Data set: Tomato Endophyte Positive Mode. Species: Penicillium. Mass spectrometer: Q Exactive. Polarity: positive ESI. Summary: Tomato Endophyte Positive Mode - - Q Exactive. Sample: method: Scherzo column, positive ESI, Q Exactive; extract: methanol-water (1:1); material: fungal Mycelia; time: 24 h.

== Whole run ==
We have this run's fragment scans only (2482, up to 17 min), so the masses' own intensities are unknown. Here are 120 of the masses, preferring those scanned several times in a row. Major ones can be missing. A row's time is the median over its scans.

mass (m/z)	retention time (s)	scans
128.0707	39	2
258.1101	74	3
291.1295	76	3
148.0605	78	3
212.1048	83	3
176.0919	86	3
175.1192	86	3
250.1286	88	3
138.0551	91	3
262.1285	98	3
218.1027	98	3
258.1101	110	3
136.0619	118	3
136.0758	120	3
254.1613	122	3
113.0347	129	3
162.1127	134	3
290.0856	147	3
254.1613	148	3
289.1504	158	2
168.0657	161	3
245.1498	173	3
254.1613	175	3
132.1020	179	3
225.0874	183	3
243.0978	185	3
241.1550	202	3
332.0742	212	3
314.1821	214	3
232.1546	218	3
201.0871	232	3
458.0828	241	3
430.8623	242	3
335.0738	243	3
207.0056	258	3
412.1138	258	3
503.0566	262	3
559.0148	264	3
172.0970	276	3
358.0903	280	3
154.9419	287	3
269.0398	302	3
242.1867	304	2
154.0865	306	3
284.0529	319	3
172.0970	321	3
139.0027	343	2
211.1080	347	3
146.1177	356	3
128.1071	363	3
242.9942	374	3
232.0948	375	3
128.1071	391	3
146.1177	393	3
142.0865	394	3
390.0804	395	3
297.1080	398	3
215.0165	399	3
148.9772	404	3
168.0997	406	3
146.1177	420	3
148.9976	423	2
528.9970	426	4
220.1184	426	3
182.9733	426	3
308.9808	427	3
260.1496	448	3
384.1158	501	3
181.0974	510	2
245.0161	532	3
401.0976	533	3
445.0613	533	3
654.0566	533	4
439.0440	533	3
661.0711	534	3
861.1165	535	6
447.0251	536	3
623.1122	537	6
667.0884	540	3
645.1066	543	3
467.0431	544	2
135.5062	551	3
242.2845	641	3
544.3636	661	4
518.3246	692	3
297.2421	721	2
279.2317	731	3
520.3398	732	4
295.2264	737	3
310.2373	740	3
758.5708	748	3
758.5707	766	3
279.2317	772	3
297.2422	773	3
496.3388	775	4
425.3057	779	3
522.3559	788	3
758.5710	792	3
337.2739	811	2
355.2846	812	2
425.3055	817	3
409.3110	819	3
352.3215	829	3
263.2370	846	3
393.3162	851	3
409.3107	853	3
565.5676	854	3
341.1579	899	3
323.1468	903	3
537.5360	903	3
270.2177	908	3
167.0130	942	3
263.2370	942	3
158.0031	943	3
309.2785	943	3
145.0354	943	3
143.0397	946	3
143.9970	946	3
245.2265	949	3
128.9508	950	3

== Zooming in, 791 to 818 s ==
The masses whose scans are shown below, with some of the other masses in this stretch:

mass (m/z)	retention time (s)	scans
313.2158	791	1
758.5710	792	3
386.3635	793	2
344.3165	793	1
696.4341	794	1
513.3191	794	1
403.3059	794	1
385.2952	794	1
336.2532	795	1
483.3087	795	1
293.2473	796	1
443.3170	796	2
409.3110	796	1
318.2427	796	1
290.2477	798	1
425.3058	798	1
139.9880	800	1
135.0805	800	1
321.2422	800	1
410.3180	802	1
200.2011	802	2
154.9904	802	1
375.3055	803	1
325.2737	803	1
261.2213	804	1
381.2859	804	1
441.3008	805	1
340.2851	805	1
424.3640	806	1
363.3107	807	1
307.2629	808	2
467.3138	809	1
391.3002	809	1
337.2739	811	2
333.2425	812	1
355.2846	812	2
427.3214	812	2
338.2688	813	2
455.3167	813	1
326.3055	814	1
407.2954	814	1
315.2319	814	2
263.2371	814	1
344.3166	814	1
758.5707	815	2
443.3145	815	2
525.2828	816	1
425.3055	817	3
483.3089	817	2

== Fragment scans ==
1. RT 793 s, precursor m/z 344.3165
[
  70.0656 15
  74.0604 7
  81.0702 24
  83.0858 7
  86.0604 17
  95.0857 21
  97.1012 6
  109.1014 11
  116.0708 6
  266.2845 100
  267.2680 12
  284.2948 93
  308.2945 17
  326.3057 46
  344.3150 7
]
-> Tentatively the lipid Cer 20:0;O2 (C20H41NO3, [M+H]+). (p = 0.57).
Assigned peaks: 70.0656: C4H8N+; 74.0604: C3H8NO+; 81.0702: C6H9+; 83.0858: C6H11+; 86.0604: C4H8NO+; 95.0857: C7H11+; 97.1012: C7H13+; 109.1014: C8H13+; 116.0708: C5H10NO2+; 266.2845: C18H36N+ (C2H6O3 lost); 267.2680: C18H35O+ (C2H7NO2 lost); 284.2948: C18H38NO+ (C2H4O2 lost); 308.2945: C20H38NO+ (2 H2O lost); 326.3057: C20H40NO2+ (H2O lost); 344.3150: C20H42NO3+ precursor

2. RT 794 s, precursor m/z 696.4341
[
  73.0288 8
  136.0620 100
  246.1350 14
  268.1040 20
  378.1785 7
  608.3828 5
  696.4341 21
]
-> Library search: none. No confident formula. Small ions: 136.0620 C5H6N5+, 73.0288 C3H5O2+.

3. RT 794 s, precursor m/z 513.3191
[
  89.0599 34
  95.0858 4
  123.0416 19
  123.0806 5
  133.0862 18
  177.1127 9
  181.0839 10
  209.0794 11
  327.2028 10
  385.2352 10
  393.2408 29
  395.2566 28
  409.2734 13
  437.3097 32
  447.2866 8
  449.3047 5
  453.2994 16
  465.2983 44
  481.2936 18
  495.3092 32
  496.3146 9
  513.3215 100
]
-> Ion formula probably C29H46NaO6+. (p = 0.55).
Assigned peaks: 95.0858: C7H11+; 123.0416: C5H8NaO2+; 123.0806: C8H11O+; 181.0839: C8H14NaO3+; 209.0794: C9H14NaO4+; 385.2352: C22H34NaO4+; 393.2408: C24H34NaO3+; 395.2566: C24H36NaO3+; 449.3047: C28H42NaO3+ (CH2O2 + H2O lost); 453.2994: C27H42NaO4+ (C2H4O2 lost); 465.2983: C28H42NaO4+ (CH4O2 lost); 481.2936: C28H42NaO5+ (CH4O lost); 495.3092: C29H44NaO5+ (H2O lost); 513.3215: C29H46NaO6+ precursor

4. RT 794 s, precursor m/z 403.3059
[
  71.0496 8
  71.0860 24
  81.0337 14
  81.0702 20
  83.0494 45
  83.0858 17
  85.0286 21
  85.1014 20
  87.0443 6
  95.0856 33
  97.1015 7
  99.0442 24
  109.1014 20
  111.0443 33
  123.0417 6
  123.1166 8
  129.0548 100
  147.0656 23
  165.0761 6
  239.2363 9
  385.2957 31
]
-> C22H43O6+; most likely C22H42O6 as [M+H]+. No structure assigned. (p = 0.72).
Assigned peaks: 71.0496: C4H7O+; 71.0860: C5H11+; 81.0337: C5H5O+; 81.0702: C6H9+; 83.0494: C5H7O+; 83.0858: C6H11+; 85.0286: C4H5O2+; 85.1014: C6H13+; 87.0443: C4H7O2+; 95.0856: C7H11+; 97.1015: C7H13+; 99.0442: C5H7O2+; 109.1014: C8H13+; 111.0443: C6H7O2+; 123.1166: C9H15+; 129.0548: C6H9O3+; 147.0656: C6H11O4+; 165.0761: C6H13O5+; 239.2363: C16H31O+; 385.2957: C22H41O5+ (H2O lost)
Structure candidates, most likely first: Span 40, CCCCCCCCCCCCCCCC(=O)OCC(O)C1OCC(O)C1O as [M+H]+, p=28%; CCCCCCCCCCCCCCCC(=O)OC(CO)C(O)C(O)C(O)CO as [M+H-H2O]+, p=18%; CCCCCCCCCCCCCCCC(=O)OC(C(O)CO)C(O)C(O)CO as [M+H-H2O]+, p=18%; 2,3,4,5,6-pentahydroxyhexyl hexadecanoate, CCCCCCCCCCCCCCCC(=O)OCC(O)C(O)C(O)C(O)CO as [M+H-H2O]+, p=10%; not listed, p=26%

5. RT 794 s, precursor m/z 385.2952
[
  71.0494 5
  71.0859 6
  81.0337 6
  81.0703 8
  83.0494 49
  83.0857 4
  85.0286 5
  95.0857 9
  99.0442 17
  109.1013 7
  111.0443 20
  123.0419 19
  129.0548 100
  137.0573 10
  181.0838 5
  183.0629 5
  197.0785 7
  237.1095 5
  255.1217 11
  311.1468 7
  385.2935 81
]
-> Elutes with scan 4, and the two masses fit one molecule, C22H42O6, as [M+H]+ there and [M+H-H2O]+ here. [M+H-H2O]+ of C22H42O6; a weak lead is Span 40, CCCCCCCCCCCCCCCC(=O)OCC(O)C1OCC(O)C1O or something close to it. (p = 0.52).
Assigned peaks: 71.0494: C4H7O+; 71.0859: C5H11+; 81.0337: C5H5O+; 81.0703: C6H9+; 83.0494: C5H7O+; 83.0857: C6H11+; 85.0286: C4H5O2+; 95.0857: C7H11+; 99.0442: C5H7O2+; 109.1013: C8H13+; 111.0443: C6H7O2+; 129.0548: C6H9O3+; 385.2935: C22H41O5+ precursor

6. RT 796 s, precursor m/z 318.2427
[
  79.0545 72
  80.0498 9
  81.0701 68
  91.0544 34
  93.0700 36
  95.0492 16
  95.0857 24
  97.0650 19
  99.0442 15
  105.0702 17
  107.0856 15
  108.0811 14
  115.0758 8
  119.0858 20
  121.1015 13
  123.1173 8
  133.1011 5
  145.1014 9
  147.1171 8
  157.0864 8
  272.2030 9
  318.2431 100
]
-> Ion formula probably C20H32NO2+. (p = 0.88).
Assigned peaks: 79.0545: C6H7+; 80.0498: C5H6N+; 81.0701: C6H9+; 91.0544: C7H7+; 93.0700: C7H9+; 95.0492: C6H7O+; 95.0857: C7H11+; 97.0650: C6H9O+; 99.0442: C5H7O2+; 105.0702: C8H9+; 107.0856: C8H11+; 108.0811: C7H10N+; 115.0758: C6H11O2+; 119.0858: C9H11+; 121.1015: C9H13+; 123.1173: C9H15+; 133.1011: C10H13+; 145.1014: C11H13+; 147.1171: C11H15+; 318.2431: C20H32NO2+ precursor

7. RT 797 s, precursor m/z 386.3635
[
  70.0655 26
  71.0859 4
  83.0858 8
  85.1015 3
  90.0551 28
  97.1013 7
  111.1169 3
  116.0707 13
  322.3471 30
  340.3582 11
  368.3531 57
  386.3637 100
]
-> C23H48NO3+; most likely C23H47NO3 as [M+H]+. No structure assigned. (p = 0.99).
Assigned peaks: 70.0655: C4H8N+; 71.0859: C5H11+; 83.0858: C6H11+; 85.1015: C6H13+; 90.0551: C3H8NO2+; 97.1013: C7H13+; 111.1169: C8H15+; 116.0707: C5H10NO2+; 322.3471: C22H44N+ (CH2O2 + H2O lost); 340.3582: C22H46NO+ (CH2O2 lost); 368.3531: C23H46NO2+ (H2O lost); 386.3637: C23H48NO3+ precursor

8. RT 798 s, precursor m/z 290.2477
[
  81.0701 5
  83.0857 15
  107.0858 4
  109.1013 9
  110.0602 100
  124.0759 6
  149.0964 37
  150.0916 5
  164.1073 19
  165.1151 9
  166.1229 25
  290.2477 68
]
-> C19H32NO+; most likely C19H31NO as [M+H]+. No structure assigned. (p = 0.74).
Assigned peaks: 81.0701: C6H9+; 83.0857: C6H11+; 107.0858: C8H11+; 109.1013: C8H13+; 110.0602: C6H8NO+; 124.0759: C7H10NO+; 149.0964: C10H13O+; 150.0916: C9H12NO+; 164.1073: C10H14NO+; 166.1229: C10H16NO+; 290.2477: C19H32NO+ precursor

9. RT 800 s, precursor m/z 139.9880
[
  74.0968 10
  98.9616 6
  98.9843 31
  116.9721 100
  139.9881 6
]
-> Likely inorganic or metal-containing ion. (p = 0.80)

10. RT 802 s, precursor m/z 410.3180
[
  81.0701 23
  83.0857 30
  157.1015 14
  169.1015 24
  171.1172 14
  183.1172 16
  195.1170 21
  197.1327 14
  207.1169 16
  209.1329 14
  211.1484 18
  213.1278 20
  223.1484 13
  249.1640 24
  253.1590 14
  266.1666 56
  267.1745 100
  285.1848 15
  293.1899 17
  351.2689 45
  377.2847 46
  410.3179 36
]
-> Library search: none. Candidate ion formulas, none certain: C26H40N3O+ 0.62. Top candidate: [M+H]+ of C26H39N3O. If C26H40N3O+: assigned ions: 351.2689 C25H35O+, 293.1899 C21H25O+, 267.1745 C19H23O+, 253.1590 C18H21O+, 249.1640 C19H21+, 223.1484 C17H19+, 213.1278 C15H17O+, 211.1484 C16H19+, 209.1329 C16H17+, 207.1169 C16H15+, 197.1327 C15H17+, 195.1170 C15H15+, 183.1172 C14H15+, 171.1172 C13H15+, 169.1015 C13H13+, 157.1015 C12H13+, 83.0857 C6H11+, 81.0701 C6H9+.

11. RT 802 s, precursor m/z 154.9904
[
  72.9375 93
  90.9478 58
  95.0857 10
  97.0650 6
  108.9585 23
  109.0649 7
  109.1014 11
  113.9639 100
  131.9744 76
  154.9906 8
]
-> Likely inorganic or metal-containing ion. (p = 0.80)

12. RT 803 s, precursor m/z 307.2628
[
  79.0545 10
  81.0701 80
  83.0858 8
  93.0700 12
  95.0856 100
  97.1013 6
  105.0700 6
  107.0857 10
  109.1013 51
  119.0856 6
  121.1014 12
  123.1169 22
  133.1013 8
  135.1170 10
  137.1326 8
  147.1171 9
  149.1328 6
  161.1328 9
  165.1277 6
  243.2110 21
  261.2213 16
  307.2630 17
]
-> C20H35O2+; most likely C20H34O2 as [M+H]+. No structure assigned. (p = 0.97).
Assigned peaks: 79.0545: C6H7+; 81.0701: C6H9+; 83.0858: C6H11+; 93.0700: C7H9+; 95.0856: C7H11+; 97.1013: C7H13+; 105.0700: C8H9+; 107.0857: C8H11+; 109.1013: C8H13+; 119.0856: C9H11+; 121.1014: C9H13+; 123.1169: C9H15+; 133.1013: C10H13+; 135.1170: C10H15+; 137.1326: C10H17+; 147.1171: C11H15+; 149.1328: C11H17+; 161.1328: C12H17+; 165.1277: C11H17O+; 243.2110: C18H27+; 261.2213: C18H29O+ (C2H6O lost); 307.2630: C20H35O2+ precursor

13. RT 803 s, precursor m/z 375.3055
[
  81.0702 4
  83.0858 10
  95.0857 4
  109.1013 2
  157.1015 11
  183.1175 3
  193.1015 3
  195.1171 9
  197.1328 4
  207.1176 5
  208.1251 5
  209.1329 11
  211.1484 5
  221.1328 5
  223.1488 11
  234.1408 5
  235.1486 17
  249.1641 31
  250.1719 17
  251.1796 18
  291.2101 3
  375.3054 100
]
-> Ion formula probably C28H39+. A better scan would help confirm this. (p = 0.90).
Assigned peaks: 81.0702: C6H9+; 83.0858: C6H11+; 95.0857: C7H11+; 109.1013: C8H13+; 157.1015: C12H13+; 183.1175: C14H15+; 193.1015: C15H13+; 195.1171: C15H15+; 197.1328: C15H17+; 207.1176: C16H15+; 208.1251: C16H16+•; 209.1329: C16H17+; 211.1484: C16H19+; 221.1328: C17H17+; 223.1488: C17H19+; 234.1408: C18H18+•; 235.1486: C18H19+; 249.1641: C19H21+; 250.1719: C19H22+•; 251.1796: C19H23+; 291.2101: C22H27+ (C6H12 lost); 375.3054: C28H39+ precursor

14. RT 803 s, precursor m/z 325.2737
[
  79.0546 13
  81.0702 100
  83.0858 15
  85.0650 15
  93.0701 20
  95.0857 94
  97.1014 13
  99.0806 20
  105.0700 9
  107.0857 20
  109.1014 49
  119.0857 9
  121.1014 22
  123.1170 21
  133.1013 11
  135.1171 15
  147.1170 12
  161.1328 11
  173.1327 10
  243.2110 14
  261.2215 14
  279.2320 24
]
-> The ion is C20H37O3+. (p = 1.00). Class: Fatty Acyls.
Assigned peaks: 79.0546: C6H7+; 81.0702: C6H9+; 83.0858: C6H11+; 85.0650: C5H9O+; 93.0701: C7H9+; 95.0857: C7H11+; 97.1014: C7H13+; 99.0806: C6H11O+; 105.0700: C8H9+; 107.0857: C8H11+; 109.1014: C8H13+; 119.0857: C9H11+; 121.1014: C9H13+; 123.1170: C9H15+; 133.1013: C10H13+; 135.1171: C10H15+; 147.1170: C11H15+; 161.1328: C12H17+; 173.1327: C13H17+; 243.2110: C18H27+; 261.2215: C18H29O+; 279.2320: C18H31O2+ (C2H6O lost)

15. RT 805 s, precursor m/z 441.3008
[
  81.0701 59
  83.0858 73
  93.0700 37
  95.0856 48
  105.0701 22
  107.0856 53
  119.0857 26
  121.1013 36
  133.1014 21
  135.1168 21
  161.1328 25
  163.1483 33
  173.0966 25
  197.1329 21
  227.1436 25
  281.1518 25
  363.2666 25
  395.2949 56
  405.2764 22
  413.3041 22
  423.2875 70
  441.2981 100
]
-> The ion is C28H41O4+. (p = 0.97).
Assigned peaks: 81.0701: C6H9+; 83.0858: C6H11+; 93.0700: C7H9+; 95.0856: C7H11+; 105.0701: C8H9+; 107.0856: C8H11+; 119.0857: C9H11+; 121.1013: C9H13+; 133.1014: C10H13+; 135.1168: C10H15+; 161.1328: C12H17+; 163.1483: C12H19+; 173.0966: C12H13O+; 197.1329: C15H17+; 227.1436: C16H19O+; 395.2949: C27H39O2+ (CH2O2 lost); 413.3041: C27H41O3+ (CO lost); 441.2981: C28H41O4+ precursor

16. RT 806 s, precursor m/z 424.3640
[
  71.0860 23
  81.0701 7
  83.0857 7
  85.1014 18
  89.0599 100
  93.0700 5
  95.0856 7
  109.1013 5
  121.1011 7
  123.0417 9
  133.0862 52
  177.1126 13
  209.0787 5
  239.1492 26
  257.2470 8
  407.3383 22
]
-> Likely Laureth-5, CCCCCCCCCCCCOCCOCCOCCOCCOCCO or a close isomer (C22H46O6, [M+NH4]+). (p = 0.78). Class: Organooxygen compounds.
Assigned peaks: 71.0860: C5H11+; 81.0701: C6H9+; 83.0857: C6H11+; 85.1014: C6H13+; 93.0700: C7H9+; 95.0856: C7H11+; 109.1013: C8H13+; 121.1011: C9H13+; 239.1492: C10H23O6+; 407.3383: C22H47O6+ (NH3 lost)

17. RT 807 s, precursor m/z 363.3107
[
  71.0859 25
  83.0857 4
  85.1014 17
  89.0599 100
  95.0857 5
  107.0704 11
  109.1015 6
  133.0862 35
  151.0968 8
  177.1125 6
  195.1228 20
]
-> [M+H]+ of C20H42O5; a weak lead is 3,6,9,12-Tetraoxatetracosan-1-ol, CCCCCCCCCCCCOCCOCCOCCOCCO or something close to it. (p = 0.57).
Assigned peaks: 71.0859: C5H11+; 83.0857: C6H11+; 85.1014: C6H13+; 95.0857: C7H11+; 107.0704: C4H11O3+; 109.1015: C8H13+; 151.0968: C6H15O4+; 195.1228: C8H19O5+
Structure candidates for C20H42O5 [M+H]+, most likely first: 3,6,9,12-Tetraoxatetracosan-1-ol, CCCCCCCCCCCCOCCOCCOCCOCCO, p=30%; 2-[2-[2-[2-(3-methylundecoxy)ethoxy]ethoxy]ethoxy]ethanol, CCCCCCCCC(C)CCOCCOCCOCCOCCO, p=3%; not listed, p=67%

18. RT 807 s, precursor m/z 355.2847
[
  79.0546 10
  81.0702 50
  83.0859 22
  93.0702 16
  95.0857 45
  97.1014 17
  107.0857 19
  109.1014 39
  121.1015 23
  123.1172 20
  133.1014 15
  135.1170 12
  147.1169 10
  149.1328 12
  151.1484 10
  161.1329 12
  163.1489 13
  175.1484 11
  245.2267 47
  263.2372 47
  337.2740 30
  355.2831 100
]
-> C21H39O4+; most likely C21H38O4 as [M+H]+. No structure assigned. (p = 0.95).
Assigned peaks: 79.0546: C6H7+; 81.0702: C6H9+; 83.0859: C6H11+; 93.0702: C7H9+; 95.0857: C7H11+; 97.1014: C7H13+; 107.0857: C8H11+; 109.1014: C8H13+; 121.1015: C9H13+; 123.1172: C9H15+; 133.1014: C10H13+; 135.1170: C10H15+; 147.1169: C11H15+; 149.1328: C11H17+; 151.1484: C11H19+; 161.1329: C12H17+; 163.1489: C12H19+; 175.1484: C13H19+; 245.2267: C18H29+; 263.2372: C18H31O+ (C3H8O3 lost); 337.2740: C21H37O3+ (H2O lost); 355.2831: C21H39O4+ precursor

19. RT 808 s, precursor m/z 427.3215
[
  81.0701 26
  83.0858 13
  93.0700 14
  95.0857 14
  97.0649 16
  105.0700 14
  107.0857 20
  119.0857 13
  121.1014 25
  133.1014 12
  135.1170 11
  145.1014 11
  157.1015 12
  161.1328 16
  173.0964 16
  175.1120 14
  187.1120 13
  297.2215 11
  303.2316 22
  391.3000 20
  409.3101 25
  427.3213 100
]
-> The ion is C28H43O3+. (p = 1.00).
Assigned peaks: 81.0701: C6H9+; 83.0858: C6H11+; 93.0700: C7H9+; 95.0857: C7H11+; 97.0649: C6H9O+; 105.0700: C8H9+; 107.0857: C8H11+; 119.0857: C9H11+; 121.1014: C9H13+; 133.1014: C10H13+; 135.1170: C10H15+; 145.1014: C11H13+; 157.1015: C12H13+; 161.1328: C12H17+; 173.0964: C12H13O+; 175.1120: C12H15O+; 187.1120: C13H15O+; 297.2215: C21H29O+; 303.2316: C20H31O2+; 391.3000: C28H39O+ (2 H2O lost); 409.3101: C28H41O2+ (H2O lost); 427.3213: C28H43O3+ precursor

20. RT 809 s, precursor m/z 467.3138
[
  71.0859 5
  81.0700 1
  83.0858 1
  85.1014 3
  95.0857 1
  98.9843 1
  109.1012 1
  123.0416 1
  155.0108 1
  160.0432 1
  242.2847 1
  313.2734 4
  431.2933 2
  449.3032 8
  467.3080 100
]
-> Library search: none. Candidate ion formulas, none certain: C23H48O7P+ 0.68; C28H44NaO4+ 0.31. Top candidate: [M+H]+ of C23H47O7P. If C23H48O7P+: fragments: 449.3032 C23H46O6P+, 431.2933 C23H44O5P+, 313.2734 C19H37O3+, 155.0108 C3H8O5P+, 109.1012 C8H13+, 98.9843 H4O4P+, 95.0857 C7H11+, 85.1014 C6H13+, 83.0858 C6H11+, 81.0700 C6H9+, 71.0859 C5H11+. Precursor loses H2O to 449.3032, 2 H2O to 431.2933.

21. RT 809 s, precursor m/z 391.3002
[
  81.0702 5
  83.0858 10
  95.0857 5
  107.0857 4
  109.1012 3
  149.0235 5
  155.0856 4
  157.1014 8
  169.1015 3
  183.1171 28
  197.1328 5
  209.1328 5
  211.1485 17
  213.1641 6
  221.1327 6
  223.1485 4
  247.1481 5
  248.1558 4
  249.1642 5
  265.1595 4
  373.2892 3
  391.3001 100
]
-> The ion is C28H39O+. (p = 0.92).
Assigned peaks: 81.0702: C6H9+; 83.0858: C6H11+; 95.0857: C7H11+; 107.0857: C8H11+; 109.1012: C8H13+; 155.0856: C12H11+; 157.1014: C12H13+; 169.1015: C13H13+; 183.1171: C14H15+; 197.1328: C15H17+; 209.1328: C16H17+; 211.1485: C16H19+; 213.1641: C16H21+; 221.1327: C17H17+; 223.1485: C17H19+; 247.1481: C19H19+; 248.1558: C19H20+•; 249.1642: C19H21+; 265.1595: C19H21O+; 373.2892: C28H37+ (H2O lost); 391.3001: C28H39O+ precursor

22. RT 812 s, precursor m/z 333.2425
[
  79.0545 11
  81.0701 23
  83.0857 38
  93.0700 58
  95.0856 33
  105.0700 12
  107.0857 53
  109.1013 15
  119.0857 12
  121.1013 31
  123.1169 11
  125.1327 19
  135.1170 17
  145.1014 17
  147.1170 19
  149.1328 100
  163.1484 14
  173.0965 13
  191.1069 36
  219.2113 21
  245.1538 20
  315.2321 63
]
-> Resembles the [M+H-H2O]+ spectrum of FA 18:3;O (m/z 277.2162); the precursor differs by +C3H4O. That gives C21H33O3+. The link is tentative.
Assigned peaks: 79.0545: C6H7+; 81.0701: C6H9+; 83.0857: C6H11+; 93.0700: C7H9+; 95.0856: C7H11+; 105.0700: C8H9+; 107.0857: C8H11+; 109.1013: C8H13+; 119.0857: C9H11+; 121.1013: C9H13+; 123.1169: C9H15+; 135.1170: C10H15+; 145.1014: C11H13+; 147.1170: C11H15+; 149.1328: C11H17+; 163.1484: C12H19+; 315.2321: C21H31O2+ (H2O lost)

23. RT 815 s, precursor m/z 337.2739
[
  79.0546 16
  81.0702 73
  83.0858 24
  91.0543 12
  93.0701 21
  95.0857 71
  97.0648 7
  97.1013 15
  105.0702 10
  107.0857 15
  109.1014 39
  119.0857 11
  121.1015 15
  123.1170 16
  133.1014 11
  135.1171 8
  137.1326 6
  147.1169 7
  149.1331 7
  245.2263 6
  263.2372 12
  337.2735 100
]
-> Elutes with scan 18, and the two masses fit one molecule, C21H38O4, as [M+H]+ there and [M+H-H2O]+ here. So this ion is probably C21H37O3+.
Assigned peaks: 79.0546: C6H7+; 81.0702: C6H9+; 83.0858: C6H11+; 91.0543: C7H7+; 93.0701: C7H9+; 95.0857: C7H11+; 97.0648: C6H9O+; 97.1013: C7H13+; 105.0702: C8H9+; 107.0857: C8H11+; 109.1014: C8H13+; 119.0857: C9H11+; 121.1015: C9H13+; 123.1170: C9H15+; 133.1014: C10H13+; 135.1171: C10H15+; 137.1326: C10H17+; 147.1169: C11H15+; 149.1331: C11H17+; 245.2263: C18H29+ (C3H8O3 lost); 263.2372: C18H31O+ (C3H6O2 lost); 337.2735: C21H37O3+ precursor

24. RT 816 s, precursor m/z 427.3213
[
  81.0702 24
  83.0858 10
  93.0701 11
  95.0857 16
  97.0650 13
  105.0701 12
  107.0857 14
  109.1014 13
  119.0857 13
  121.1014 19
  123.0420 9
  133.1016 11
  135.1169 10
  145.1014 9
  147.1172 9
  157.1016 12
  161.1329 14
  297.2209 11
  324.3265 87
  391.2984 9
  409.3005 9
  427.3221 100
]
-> Ion formula probably C28H43O3+. (p = 0.53).
Assigned peaks: 81.0702: C6H9+; 83.0858: C6H11+; 93.0701: C7H9+; 95.0857: C7H11+; 97.0650: C6H9O+; 105.0701: C8H9+; 107.0857: C8H11+; 109.1014: C8H13+; 119.0857: C9H11+; 121.1014: C9H13+; 133.1016: C10H13+; 135.1169: C10H15+; 145.1014: C11H13+; 147.1172: C11H15+; 157.1016: C12H13+; 161.1329: C12H17+; 297.2209: C21H29O+; 391.2984: C28H39O+ (2 H2O lost); 427.3221: C28H43O3+ precursor

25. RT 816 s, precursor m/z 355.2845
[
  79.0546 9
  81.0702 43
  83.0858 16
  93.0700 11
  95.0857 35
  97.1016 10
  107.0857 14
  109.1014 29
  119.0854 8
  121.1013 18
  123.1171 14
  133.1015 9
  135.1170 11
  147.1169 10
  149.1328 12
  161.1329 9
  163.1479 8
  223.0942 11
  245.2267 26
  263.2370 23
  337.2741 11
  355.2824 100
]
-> Tentative: MG 18:2 (C21H38O4, [M+H]+).
Assigned peaks: 79.0546: C6H7+; 81.0702: C6H9+; 83.0858: C6H11+; 93.0700: C7H9+; 95.0857: C7H11+; 97.1016: C7H13+; 107.0857: C8H11+; 109.1014: C8H13+; 119.0854: C9H11+; 121.1013: C9H13+; 123.1171: C9H15+; 133.1015: C10H13+; 135.1170: C10H15+; 147.1169: C11H15+; 149.1328: C11H17+; 161.1329: C12H17+; 163.1479: C12H19+; 245.2267: C18H29+; 263.2370: C18H31O+ (C3H8O3 lost); 337.2741: C21H37O3+ (H2O lost); 355.2824: C21H39O4+ precursor

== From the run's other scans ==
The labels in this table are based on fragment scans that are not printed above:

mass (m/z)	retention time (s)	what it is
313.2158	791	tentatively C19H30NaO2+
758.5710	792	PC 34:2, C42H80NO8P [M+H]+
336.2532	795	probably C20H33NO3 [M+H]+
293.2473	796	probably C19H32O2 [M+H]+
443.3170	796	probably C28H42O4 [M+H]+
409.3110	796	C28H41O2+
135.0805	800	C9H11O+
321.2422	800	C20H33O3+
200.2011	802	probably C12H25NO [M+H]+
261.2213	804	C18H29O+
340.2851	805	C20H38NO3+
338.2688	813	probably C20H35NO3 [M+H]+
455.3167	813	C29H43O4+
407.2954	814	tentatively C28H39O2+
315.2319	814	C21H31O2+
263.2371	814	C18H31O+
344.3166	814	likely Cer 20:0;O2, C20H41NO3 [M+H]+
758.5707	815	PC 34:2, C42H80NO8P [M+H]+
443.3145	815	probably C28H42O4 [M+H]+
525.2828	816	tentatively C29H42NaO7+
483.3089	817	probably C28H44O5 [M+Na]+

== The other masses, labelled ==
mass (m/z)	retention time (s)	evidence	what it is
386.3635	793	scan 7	probably C23H47NO3 [M+H]+
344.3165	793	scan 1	tentatively Cer 20:0;O2, C20H41NO3 [M+H]+
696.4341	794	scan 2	not assigned
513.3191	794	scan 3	tentatively C29H46NaO6+
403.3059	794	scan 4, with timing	probably [M+H]+ of the molecule that gives 385.2952 (tentatively Span 40 or an isomer), usually a lab contaminant
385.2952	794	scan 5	tentatively Span 40 or an isomer, C22H42O6 [M+H-H2O]+, usually a lab contaminant
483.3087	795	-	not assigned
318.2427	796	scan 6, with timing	probably [M+H-H2O]+ of the molecule that gives 336.2532 (C20H33NO3)
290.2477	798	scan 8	probably C19H31NO [M+H]+
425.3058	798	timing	probably [M+H-H2O]+ of the molecule that gives 443.3170 (C28H42O4)
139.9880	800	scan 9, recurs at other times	probably an inorganic or metal-containing ion (perhaps background, or a peak's tail)
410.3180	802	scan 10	not assigned
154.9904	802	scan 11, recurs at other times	probably an inorganic or metal-containing ion (perhaps background, or a peak's tail)
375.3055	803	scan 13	tentatively C28H39+
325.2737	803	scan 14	C20H37O3+
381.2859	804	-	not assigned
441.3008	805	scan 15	C28H41O4+
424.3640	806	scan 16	likely Laureth-5 or an isomer, C22H46O6 [M+NH4]+, usually a lab contaminant
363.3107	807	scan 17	tentatively 3,6,9,12-Tetraoxatetracosan-1-ol or an isomer, C20H42O5 [M+H]+, usually a lab contaminant
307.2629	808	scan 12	probably C20H34O2 [M+H]+
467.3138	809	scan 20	not assigned
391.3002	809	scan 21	C28H39O+
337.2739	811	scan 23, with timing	probably [M+H-H2O]+ of the molecule that gives 355.2846 (tentatively MG 18:2 or an isomer)
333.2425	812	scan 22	C21H33O3+
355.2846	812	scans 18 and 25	tentatively MG 18:2 or an isomer, C21H38O4 [M+H]+
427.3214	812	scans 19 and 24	C28H43O3+
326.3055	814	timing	probably [M+H-H2O]+ of the molecule that gives 344.3166 (likely Cer 20:0;O2)
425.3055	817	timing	probably [M+H-H2O]+ of the molecule that gives 443.3145 (C28H42O4)

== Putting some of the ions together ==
- At 794 s, 2 masses probably come from one molecule, tentatively Span 40 or an isomer (C22H42O6), usually a lab contaminant: 385.2952 [M+H-H2O]+ and 403.3059 [M+H]+.
- At 795 s, 2 masses probably come from one molecule, C20H33NO3: 336.2532 [M+H]+ and 318.2427 [M+H-H2O]+.
- At 796 s, 2 masses probably come from one molecule, C28H42O4: 443.3170 [M+H]+ and 425.3058 [M+H-H2O]+.
- At 812 s, 2 masses probably come from one molecule, tentatively MG 18:2 or an isomer (C21H38O4): 355.2846 [M+H]+ and 337.2739 [M+H-H2O]+.
- At 814 s, 2 masses probably come from one molecule, likely Cer 20:0;O2 (C20H41NO3): 344.3166 [M+H]+ and 326.3055 [M+H-H2O]+.
- At 815 s, 2 masses probably come from one molecule, C28H42O4: 443.3145 [M+H]+ and 425.3055 [M+H-H2O]+.